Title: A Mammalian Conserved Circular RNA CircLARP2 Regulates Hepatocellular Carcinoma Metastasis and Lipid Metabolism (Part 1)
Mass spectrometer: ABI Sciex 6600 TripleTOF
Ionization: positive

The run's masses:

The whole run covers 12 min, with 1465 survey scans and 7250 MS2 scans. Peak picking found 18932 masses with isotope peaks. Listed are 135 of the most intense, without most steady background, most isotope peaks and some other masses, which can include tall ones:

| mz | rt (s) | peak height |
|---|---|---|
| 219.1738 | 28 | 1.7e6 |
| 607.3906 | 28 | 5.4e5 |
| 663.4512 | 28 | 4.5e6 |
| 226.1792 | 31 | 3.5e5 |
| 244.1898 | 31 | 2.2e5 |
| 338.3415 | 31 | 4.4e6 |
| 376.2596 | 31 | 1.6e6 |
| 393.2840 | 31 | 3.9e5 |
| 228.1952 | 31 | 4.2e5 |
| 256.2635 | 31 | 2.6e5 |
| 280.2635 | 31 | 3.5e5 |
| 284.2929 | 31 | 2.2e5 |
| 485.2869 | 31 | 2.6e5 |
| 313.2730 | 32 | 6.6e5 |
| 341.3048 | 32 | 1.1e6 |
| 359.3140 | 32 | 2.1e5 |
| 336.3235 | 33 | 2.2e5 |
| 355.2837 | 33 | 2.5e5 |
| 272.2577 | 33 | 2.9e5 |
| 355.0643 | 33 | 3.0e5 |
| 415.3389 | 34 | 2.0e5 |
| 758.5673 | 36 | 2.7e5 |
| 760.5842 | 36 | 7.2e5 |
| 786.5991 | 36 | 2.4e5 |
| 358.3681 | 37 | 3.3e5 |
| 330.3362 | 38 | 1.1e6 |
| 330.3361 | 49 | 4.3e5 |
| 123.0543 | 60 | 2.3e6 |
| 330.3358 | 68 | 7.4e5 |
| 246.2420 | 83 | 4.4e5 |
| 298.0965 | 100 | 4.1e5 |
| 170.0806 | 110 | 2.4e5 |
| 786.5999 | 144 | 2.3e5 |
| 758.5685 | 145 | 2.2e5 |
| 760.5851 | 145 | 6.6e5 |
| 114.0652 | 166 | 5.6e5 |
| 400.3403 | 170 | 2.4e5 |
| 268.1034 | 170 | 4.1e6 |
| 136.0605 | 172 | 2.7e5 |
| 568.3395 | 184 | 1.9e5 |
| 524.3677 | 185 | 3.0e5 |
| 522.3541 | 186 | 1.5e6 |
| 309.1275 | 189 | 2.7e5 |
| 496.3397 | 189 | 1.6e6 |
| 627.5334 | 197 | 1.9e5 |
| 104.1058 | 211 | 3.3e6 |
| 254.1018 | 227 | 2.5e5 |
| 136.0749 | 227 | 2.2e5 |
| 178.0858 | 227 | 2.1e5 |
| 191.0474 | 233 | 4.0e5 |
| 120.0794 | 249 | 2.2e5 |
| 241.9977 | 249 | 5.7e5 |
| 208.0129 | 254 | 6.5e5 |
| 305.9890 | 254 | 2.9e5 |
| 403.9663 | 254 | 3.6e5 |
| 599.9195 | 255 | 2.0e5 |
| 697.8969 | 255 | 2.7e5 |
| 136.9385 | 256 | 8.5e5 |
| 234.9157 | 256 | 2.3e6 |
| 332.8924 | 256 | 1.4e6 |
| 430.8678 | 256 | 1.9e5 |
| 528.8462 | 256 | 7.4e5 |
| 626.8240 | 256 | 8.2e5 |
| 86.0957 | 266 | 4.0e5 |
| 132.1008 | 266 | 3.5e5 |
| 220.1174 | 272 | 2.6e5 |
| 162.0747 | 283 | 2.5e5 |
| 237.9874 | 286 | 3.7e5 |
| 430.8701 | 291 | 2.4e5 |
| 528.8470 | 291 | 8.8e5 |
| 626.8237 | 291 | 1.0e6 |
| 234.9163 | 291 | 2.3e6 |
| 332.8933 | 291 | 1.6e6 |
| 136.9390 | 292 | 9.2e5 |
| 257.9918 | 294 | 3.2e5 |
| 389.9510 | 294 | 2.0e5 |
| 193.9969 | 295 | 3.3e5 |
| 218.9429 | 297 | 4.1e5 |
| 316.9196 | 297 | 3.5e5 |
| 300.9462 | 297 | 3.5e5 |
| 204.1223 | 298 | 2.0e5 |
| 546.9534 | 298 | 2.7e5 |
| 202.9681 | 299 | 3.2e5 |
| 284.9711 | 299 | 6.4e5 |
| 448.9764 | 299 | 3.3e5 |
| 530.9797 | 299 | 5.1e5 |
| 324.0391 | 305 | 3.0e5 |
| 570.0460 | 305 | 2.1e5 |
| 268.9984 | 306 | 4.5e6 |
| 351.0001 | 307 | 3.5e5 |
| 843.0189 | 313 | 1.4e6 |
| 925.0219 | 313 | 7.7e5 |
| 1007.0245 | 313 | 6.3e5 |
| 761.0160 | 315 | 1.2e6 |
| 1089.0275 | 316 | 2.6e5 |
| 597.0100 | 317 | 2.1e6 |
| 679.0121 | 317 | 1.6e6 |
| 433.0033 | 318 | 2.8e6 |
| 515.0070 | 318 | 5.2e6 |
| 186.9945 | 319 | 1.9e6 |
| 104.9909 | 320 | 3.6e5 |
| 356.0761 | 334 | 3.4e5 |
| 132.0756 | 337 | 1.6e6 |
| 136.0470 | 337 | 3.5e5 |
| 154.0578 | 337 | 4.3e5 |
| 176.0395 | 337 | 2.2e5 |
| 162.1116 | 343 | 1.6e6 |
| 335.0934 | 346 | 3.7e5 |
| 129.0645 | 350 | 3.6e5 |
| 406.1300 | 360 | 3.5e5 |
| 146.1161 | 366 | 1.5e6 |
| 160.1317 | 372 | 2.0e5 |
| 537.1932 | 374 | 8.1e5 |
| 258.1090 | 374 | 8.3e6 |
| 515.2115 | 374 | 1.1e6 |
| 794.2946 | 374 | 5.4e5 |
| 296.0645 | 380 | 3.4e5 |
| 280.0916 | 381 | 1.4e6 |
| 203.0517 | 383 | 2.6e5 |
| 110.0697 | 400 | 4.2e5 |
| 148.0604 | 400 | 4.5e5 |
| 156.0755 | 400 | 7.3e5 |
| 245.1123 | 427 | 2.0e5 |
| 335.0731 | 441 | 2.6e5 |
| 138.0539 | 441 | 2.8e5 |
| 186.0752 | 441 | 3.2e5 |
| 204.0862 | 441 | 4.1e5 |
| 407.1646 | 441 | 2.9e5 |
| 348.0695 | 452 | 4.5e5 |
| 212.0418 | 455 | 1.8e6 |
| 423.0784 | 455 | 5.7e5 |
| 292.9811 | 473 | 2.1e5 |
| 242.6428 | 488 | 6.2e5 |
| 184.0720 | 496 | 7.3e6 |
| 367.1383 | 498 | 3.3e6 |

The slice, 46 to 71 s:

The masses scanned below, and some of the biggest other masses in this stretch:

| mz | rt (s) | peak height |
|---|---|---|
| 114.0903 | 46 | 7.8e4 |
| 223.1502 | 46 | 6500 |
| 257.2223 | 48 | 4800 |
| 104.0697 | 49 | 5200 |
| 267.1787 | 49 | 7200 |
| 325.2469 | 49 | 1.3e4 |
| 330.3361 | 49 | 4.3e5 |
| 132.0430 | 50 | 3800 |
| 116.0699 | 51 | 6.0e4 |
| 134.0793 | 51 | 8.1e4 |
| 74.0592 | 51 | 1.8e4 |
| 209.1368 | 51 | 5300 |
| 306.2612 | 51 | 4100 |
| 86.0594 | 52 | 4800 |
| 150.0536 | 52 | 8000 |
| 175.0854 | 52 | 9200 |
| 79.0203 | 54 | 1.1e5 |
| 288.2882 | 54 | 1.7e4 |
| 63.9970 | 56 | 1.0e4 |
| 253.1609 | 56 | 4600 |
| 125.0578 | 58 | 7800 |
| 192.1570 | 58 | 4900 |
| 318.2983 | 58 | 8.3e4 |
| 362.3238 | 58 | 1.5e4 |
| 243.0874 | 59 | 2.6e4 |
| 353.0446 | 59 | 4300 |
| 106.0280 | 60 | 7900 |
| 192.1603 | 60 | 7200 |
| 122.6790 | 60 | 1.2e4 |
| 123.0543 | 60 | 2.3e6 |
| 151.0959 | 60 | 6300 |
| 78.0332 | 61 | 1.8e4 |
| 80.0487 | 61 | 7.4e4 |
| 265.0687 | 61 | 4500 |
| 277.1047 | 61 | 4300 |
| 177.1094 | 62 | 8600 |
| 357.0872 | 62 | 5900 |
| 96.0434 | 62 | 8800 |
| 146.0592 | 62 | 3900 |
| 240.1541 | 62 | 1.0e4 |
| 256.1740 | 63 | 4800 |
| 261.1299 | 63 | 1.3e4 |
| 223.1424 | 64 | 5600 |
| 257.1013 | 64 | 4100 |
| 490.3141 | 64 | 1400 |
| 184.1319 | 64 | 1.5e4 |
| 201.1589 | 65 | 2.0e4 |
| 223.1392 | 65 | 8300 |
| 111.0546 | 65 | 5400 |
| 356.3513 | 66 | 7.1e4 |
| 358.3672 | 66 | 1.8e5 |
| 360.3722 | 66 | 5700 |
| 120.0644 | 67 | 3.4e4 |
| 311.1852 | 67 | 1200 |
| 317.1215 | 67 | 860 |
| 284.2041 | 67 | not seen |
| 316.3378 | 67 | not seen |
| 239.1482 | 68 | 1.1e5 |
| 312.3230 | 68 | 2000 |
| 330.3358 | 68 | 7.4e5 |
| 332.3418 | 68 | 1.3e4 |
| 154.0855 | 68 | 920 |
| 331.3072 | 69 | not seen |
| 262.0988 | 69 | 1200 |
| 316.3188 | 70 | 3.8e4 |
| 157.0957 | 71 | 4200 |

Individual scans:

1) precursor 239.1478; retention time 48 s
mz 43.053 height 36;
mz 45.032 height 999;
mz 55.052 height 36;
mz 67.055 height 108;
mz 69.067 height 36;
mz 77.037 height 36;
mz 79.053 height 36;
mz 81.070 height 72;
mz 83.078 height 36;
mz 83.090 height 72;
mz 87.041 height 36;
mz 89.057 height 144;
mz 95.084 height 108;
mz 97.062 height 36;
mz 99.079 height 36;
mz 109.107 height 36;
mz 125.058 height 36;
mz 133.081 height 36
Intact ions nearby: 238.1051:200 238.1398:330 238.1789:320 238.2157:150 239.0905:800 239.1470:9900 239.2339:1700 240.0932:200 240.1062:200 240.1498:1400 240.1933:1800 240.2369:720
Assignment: Likely pentaethylene glycol, OCCOCCOCCOCCOCCO (C10H22O6, [M+H]+). Class: Organooxygen compounds. A better scan would help confirm this.
Ranked candidates for C10H22O6 [M+H]+: pentaethylene glycol, OCCOCCOCCOCCOCCO 0.76; something else 0.24
Peaks: 81.070 C6H9+; 67.055 C5H7+; 45.032 C2H5O+

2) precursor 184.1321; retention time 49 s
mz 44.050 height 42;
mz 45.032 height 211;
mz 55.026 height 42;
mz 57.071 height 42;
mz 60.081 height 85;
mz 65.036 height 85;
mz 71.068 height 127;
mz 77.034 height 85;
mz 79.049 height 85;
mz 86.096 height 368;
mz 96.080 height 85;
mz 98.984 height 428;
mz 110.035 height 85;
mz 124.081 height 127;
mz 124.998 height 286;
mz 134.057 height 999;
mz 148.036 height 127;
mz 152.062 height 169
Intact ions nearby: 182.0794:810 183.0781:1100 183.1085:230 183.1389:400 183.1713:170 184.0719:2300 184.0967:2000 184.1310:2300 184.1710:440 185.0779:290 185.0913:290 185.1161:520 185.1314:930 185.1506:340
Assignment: Ion formula probably C10H18NO2+. A better scan would help confirm this. Much of the strong signal is not assigned to this ion. The spectrum may be mixed.

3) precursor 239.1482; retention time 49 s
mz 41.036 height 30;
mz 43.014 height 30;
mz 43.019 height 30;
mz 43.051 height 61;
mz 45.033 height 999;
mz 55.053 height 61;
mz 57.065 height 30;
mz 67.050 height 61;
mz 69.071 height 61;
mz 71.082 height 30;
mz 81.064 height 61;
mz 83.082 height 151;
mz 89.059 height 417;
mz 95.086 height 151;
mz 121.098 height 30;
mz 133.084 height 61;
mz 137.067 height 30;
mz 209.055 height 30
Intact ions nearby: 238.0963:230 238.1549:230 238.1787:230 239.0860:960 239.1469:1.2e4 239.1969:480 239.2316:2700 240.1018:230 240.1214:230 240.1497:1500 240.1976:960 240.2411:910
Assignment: Tentatively pentaethylene glycol, OCCOCCOCCOCCOCCO (C10H22O6, [M+H]+).
Ranked candidates for C10H22O6 [M+H]+: pentaethylene glycol, OCCOCCOCCOCCOCCO 0.58; something else 0.42
Peaks: 133.084 C6H13O3+; 95.086 C7H11+; 89.059 C4H9O2+; 69.071 C5H9+; 55.053 C4H7+; 45.033 C2H5O+

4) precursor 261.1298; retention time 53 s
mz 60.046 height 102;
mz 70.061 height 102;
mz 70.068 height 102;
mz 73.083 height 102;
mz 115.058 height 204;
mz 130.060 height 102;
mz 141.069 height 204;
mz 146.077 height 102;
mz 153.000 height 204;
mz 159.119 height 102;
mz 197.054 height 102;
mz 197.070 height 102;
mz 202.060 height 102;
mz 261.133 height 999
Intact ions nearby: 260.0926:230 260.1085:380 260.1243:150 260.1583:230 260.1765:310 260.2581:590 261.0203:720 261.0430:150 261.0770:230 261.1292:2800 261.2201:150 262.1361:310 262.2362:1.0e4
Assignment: The ion is C10H22NaO6+. This ion alone may not settle the call.

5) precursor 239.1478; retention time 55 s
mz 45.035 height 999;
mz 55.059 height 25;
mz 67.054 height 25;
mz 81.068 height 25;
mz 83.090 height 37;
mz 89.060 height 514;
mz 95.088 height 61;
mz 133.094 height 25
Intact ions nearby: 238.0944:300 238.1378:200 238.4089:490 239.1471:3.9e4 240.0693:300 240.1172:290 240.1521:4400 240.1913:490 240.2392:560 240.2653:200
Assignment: The ion is C10H23O6+. A better scan would help confirm this. Much of the strong signal is not assigned to this ion.

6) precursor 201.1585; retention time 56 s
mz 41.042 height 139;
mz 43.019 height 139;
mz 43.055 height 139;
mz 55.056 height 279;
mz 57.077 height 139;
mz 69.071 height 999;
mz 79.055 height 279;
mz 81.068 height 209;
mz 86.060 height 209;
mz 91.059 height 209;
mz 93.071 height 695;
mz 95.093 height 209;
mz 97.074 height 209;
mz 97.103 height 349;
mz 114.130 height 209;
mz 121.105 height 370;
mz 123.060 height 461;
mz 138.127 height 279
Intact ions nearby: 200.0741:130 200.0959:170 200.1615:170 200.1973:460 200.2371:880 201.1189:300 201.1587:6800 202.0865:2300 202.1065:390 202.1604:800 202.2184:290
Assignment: Ion formula probably C10H21N2O2+. This ion alone may not settle the call.

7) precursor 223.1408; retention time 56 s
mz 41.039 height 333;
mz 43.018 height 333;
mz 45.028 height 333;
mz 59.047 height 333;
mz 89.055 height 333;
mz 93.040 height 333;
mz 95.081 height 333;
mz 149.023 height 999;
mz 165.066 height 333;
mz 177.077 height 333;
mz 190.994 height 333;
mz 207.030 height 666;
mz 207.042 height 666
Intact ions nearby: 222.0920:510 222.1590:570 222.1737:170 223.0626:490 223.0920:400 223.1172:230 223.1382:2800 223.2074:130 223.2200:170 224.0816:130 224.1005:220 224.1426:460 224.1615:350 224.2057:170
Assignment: The ion is C10H20N2NaO2+. This ion alone may not settle the call. Much of the strong signal is not assigned to this ion.

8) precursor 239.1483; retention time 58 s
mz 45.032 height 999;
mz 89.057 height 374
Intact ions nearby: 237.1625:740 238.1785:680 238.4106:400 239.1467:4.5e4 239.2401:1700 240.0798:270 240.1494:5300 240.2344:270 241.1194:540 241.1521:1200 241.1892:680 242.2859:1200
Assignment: Tentatively pentaethylene glycol, OCCOCCOCCOCCOCCO (C10H22O6, [M+H]+). Class: Organooxygen compounds.
Ranked candidates for C10H22O6 [M+H]+: pentaethylene glycol, OCCOCCOCCOCCOCCO 0.66; something else 0.34
Peaks: 45.032 C2H5O+

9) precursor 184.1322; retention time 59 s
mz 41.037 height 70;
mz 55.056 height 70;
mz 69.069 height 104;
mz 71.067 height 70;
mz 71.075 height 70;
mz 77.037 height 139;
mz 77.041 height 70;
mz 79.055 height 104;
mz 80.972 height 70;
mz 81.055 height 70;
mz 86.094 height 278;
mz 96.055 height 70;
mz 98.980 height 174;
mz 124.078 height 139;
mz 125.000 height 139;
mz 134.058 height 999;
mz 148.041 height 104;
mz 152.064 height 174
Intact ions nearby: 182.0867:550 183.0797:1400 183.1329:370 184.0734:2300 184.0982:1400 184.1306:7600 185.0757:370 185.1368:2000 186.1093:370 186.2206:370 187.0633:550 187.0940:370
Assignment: Ion formula probably C10H18NO2+. A better scan would help confirm this. Much of the strong signal is not assigned to this ion.

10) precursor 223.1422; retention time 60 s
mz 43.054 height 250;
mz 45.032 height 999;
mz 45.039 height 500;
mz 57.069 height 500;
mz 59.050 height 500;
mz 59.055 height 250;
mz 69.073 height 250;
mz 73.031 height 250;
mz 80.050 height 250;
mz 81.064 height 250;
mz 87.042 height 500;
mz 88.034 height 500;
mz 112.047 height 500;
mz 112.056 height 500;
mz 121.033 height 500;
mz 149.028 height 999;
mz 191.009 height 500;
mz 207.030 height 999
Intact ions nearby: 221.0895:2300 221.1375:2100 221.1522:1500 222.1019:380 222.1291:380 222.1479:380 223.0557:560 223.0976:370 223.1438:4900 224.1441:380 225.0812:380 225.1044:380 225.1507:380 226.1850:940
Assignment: Ion formula probably C10H20N2NaO2+. This ion alone may not settle the call. Much of the strong signal is not assigned to this ion.

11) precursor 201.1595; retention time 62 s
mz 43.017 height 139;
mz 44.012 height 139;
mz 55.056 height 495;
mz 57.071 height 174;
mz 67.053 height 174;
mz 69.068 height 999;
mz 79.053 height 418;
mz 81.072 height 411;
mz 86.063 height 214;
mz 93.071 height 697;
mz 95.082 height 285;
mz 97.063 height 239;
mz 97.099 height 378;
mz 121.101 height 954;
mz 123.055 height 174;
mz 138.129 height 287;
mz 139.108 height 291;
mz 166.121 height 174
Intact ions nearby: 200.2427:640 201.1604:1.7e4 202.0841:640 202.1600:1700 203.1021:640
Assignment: Ion formula probably C10H21N2O2+. This ion alone may not settle the call.

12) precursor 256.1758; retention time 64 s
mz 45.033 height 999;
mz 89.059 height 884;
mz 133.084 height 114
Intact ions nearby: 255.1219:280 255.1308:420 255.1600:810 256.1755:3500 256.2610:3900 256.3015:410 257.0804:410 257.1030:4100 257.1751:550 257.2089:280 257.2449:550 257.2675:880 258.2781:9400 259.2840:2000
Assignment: Elutes with scan 4, and the two masses fit one molecule, C10H22O6, as [M+Na]+ there and [M+NH4]+ here. That would make the ion C10H26NO6+.
Ranked candidates for C10H22O6 [M+NH4]+: pentaethylene glycol, OCCOCCOCCOCCOCCO 0.16; something else 0.84
Peaks: 89.059 C4H9O2+; 45.033 C2H5O+

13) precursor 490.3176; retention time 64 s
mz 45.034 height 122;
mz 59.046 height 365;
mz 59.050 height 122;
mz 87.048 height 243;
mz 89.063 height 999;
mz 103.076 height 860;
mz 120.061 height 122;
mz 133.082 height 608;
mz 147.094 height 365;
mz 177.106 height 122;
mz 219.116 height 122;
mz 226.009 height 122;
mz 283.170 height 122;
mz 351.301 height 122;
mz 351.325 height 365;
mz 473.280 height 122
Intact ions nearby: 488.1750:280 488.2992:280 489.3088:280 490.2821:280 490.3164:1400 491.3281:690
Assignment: The ion is C21H48NO11+. A better scan would help confirm this. Much of the strong signal is not assigned to this ion.

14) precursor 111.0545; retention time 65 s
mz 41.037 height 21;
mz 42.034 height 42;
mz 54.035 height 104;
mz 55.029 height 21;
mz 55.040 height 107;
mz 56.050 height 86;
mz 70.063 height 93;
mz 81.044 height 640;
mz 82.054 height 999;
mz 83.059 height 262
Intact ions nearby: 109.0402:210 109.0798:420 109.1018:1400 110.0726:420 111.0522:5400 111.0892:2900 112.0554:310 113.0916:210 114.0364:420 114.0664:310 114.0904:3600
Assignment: Likely formula C5H6N2O ([M+H]+, ion C5H7N2O+).

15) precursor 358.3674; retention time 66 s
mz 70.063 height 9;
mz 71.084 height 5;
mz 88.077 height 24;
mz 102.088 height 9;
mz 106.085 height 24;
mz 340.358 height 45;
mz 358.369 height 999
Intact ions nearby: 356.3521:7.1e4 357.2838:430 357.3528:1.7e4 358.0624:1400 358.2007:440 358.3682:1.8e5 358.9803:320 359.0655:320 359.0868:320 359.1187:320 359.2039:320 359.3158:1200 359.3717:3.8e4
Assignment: The ion is C22H48NO2+.
Peaks: 358.369 C22H48NO2+ precursor; 340.358 C22H46NO+ loss of H2O; 71.084 C5H11+

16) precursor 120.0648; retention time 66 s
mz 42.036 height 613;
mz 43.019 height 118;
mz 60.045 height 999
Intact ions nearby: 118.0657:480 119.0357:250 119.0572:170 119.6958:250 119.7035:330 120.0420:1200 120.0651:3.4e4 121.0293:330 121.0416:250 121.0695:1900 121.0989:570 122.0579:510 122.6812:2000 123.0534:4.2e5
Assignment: The ion is C4H10NO3+. This ion alone may not settle the call.
Peaks: 60.045 C2H6NO+ loss of C2H4O2

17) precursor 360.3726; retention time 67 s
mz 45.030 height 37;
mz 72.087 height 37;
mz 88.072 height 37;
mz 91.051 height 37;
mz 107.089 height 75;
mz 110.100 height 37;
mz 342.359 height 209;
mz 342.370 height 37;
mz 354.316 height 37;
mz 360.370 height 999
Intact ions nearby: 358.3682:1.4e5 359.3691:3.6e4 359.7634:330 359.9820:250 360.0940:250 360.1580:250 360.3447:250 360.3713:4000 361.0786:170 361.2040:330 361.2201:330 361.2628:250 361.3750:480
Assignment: Ion formula probably C22H48NO2+. What was isolated is the M+2 isotope of that ion.

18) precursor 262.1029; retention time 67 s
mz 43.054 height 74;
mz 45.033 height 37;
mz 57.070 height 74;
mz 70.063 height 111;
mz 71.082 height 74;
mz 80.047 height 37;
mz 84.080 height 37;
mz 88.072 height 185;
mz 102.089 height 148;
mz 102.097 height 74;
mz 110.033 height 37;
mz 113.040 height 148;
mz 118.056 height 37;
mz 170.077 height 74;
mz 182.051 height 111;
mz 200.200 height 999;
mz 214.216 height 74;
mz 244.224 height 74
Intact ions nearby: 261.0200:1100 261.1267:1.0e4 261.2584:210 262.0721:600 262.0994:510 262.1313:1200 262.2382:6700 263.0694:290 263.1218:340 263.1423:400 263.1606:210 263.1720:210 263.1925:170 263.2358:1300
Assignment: Fragments with one fitting formula: 57.070 C4H9+, 43.054 C3H7+.

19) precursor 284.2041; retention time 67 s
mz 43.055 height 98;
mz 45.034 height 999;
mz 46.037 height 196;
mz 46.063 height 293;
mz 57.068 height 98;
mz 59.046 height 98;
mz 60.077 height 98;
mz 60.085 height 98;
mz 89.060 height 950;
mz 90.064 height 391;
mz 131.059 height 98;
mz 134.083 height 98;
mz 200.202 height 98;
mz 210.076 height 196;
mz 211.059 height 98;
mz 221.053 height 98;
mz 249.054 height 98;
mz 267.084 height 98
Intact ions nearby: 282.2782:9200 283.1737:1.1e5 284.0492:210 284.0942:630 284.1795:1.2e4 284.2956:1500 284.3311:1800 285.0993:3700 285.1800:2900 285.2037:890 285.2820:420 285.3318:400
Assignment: Fragments with one fitting formula: 57.068 C4H9+, 45.034 C2H5O+, 43.055 C3H7+.

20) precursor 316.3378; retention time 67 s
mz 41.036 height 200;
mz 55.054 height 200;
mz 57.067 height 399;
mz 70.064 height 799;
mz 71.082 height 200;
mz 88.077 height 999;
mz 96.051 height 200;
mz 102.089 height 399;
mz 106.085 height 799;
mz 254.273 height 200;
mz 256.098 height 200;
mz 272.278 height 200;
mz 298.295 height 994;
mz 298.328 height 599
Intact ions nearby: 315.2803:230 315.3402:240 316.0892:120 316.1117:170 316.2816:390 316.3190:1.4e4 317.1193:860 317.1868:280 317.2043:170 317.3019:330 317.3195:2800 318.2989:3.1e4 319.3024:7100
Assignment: Neutral losses: H2O to 298.328. Fragments with one fitting formula: 106.085 C4H12NO2+, 70.064 C4H8N+, 55.054 C4H7+.

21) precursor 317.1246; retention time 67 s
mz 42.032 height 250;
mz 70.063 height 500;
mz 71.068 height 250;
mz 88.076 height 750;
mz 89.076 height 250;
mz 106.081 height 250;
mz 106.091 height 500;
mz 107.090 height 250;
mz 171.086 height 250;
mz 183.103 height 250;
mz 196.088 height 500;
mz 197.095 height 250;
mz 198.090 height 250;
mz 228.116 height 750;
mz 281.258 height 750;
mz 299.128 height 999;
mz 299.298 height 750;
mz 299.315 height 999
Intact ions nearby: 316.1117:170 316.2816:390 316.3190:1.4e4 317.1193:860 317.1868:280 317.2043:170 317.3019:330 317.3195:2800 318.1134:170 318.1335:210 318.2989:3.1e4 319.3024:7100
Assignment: Fragments with one fitting formula: 171.086 C6H11N4O2+, 88.076 C4H10NO+, 42.032 C2H4N+.

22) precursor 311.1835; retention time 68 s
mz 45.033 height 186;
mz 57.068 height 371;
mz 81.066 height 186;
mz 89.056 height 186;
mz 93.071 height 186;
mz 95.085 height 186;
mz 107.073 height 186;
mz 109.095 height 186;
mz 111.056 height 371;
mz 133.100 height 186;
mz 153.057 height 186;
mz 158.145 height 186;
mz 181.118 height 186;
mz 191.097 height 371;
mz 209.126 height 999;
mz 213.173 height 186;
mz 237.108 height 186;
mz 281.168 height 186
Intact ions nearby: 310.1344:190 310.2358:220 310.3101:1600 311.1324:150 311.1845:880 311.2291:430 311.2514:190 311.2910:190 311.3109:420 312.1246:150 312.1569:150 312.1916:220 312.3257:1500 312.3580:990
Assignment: The ion is C17H27O5+. A better scan would help confirm this. Much of the strong signal is not assigned to this ion. The spectrum may be mixed.

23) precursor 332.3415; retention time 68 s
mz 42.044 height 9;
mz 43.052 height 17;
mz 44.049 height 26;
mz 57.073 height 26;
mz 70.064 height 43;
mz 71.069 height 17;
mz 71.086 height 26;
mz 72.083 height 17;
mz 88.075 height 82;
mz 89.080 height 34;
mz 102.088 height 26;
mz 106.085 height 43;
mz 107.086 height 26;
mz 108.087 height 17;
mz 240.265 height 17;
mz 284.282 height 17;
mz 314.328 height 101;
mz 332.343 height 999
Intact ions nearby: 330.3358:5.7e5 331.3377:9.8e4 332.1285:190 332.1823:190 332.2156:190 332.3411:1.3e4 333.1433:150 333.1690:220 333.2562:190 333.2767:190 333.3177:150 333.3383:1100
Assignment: Ion formula probably C20H44NO2+. What was isolated is the M+2 isotope of that ion.

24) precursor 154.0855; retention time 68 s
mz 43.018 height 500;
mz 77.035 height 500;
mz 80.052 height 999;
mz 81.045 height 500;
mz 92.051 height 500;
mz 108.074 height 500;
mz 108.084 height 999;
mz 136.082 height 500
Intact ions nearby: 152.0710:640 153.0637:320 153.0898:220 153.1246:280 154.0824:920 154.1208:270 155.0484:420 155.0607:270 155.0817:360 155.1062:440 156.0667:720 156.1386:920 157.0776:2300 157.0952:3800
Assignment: Ion formula probably C8H12NO2+. Much of the strong signal is not assigned to this ion.

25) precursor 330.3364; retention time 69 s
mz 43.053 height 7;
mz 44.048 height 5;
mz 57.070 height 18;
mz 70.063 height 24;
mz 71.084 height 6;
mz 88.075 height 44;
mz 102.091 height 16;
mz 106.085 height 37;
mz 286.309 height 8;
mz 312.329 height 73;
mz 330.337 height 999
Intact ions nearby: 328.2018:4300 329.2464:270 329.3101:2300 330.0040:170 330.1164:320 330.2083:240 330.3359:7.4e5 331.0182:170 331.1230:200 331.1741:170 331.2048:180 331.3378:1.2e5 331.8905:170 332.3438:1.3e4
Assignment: The ion is C20H44NO2+.
Peaks: 330.337 C20H44NO2+ precursor; 286.309 C18H40NO+ loss of C2H4O; 71.084 C5H11+; 57.070 C4H9+; 43.053 C3H7+

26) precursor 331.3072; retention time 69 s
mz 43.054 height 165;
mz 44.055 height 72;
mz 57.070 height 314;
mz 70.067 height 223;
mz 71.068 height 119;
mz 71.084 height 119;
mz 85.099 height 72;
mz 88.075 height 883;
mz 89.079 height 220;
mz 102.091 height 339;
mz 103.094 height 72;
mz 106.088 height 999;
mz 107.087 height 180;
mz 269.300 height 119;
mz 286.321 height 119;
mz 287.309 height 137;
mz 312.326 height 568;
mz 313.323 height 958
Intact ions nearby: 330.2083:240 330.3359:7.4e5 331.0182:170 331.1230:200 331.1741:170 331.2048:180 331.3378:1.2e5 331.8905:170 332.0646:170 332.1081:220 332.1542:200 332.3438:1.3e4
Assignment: Fragments with one fitting formula: 88.075 C4H10NO+, 71.084 C5H11+, 57.070 C4H9+, 43.054 C3H7+.

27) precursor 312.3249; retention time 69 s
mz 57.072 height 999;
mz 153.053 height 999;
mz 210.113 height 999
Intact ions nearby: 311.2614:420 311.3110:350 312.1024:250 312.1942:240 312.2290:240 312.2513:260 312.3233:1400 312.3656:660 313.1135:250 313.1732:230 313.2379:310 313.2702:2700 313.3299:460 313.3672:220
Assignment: The ion is C20H42NO+. This ion alone may not settle the call. The spectrum may be mixed.

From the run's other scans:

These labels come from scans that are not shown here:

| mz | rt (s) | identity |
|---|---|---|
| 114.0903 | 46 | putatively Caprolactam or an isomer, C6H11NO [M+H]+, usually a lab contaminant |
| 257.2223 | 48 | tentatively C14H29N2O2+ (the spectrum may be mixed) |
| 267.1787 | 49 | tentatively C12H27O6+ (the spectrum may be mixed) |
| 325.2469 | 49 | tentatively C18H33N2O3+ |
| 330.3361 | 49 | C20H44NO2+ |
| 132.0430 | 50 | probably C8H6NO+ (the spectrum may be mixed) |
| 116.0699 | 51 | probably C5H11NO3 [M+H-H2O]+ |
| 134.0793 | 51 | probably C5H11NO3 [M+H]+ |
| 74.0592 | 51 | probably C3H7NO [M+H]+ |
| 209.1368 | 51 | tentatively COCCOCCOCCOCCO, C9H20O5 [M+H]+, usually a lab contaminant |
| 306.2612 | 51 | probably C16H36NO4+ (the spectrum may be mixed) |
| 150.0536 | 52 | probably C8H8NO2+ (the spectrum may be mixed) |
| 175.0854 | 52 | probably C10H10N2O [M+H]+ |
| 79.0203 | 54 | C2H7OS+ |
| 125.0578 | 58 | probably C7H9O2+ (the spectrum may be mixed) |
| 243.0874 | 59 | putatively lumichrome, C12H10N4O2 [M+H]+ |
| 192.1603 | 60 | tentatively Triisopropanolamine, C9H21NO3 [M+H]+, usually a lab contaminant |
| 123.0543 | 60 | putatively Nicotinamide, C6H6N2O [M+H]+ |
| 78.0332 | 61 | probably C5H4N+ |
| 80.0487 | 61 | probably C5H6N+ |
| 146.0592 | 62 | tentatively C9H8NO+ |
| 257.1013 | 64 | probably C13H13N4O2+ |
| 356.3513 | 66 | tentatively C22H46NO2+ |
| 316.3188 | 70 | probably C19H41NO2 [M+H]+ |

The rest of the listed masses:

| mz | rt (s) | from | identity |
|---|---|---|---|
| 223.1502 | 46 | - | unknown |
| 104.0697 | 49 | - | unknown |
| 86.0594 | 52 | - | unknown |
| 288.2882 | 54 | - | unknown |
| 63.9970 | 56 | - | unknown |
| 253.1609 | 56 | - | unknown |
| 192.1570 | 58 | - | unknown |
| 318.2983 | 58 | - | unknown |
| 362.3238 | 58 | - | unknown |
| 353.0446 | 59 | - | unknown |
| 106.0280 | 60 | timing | probably [M+H-NH3]+ of the molecule that gives 123.0543 (putatively Nicotinamide) |
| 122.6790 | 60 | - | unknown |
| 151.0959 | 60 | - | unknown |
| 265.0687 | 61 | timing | probably [M+Na]+ of the molecule that gives 243.0874 (putatively lumichrome) |
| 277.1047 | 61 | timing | probably [M+K]+ of the molecule that gives 256.1740 (C10H22O6) |
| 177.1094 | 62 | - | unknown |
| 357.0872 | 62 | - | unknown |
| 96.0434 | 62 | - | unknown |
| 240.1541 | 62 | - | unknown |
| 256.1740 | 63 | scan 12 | probably C10H22O6 [M+NH4]+ |
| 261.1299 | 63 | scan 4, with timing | probably [M+Na]+ of the molecule that gives 256.1740 (C10H22O6) |
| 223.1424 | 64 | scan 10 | tentatively C10H20N2NaO2+ (the spectrum may be mixed) |
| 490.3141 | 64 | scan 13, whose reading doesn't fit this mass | unknown |
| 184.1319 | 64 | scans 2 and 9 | tentatively C10H18NO2+ (the spectrum may be mixed) |
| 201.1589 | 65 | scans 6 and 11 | tentatively C10H21N2O2+ |
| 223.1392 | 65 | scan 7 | probably C10H20N2NaO2+ (the spectrum may be mixed) |
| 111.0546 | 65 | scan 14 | probably C5H6N2O [M+H]+ |
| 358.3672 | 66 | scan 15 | C22H48NO2+ |
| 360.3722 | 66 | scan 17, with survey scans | probably an isotope peak of 358.3672 |
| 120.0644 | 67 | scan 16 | probably C4H10NO3+ |
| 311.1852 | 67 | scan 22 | probably C17H27O5+ (the spectrum may be mixed) |
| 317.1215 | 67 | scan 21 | unknown |
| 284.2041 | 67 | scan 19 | unknown |
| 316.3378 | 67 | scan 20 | unknown |
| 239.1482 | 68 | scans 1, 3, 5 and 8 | likely pentaethylene glycol, C10H22O6 [M+H]+, usually a lab contaminant |
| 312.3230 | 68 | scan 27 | probably C20H42NO+ (the spectrum may be mixed) |
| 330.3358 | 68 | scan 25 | C20H44NO2+ |
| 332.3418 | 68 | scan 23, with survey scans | probably an isotope peak of 330.3358 |
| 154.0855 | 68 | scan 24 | tentatively C8H12NO2+ (the spectrum may be mixed) |
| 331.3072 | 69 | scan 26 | unknown |
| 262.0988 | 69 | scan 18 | unknown |
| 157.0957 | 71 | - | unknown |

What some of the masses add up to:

- At 59 s, 2 masses probably come from one molecule, putatively lumichrome (C12H10N4O2): 243.0874 [M+H]+ and 265.0687 [M+Na]+.
- At 60 s, 2 masses probably come from one molecule, putatively Nicotinamide (C6H6N2O): 123.0543 [M+H]+ and 106.0280 [M+H-NH3]+.
- At 63 s, 3 masses probably come from one molecule, C10H22O6: 256.1740 [M+NH4]+, 261.1299 [M+Na]+ and 277.1047 [M+K]+.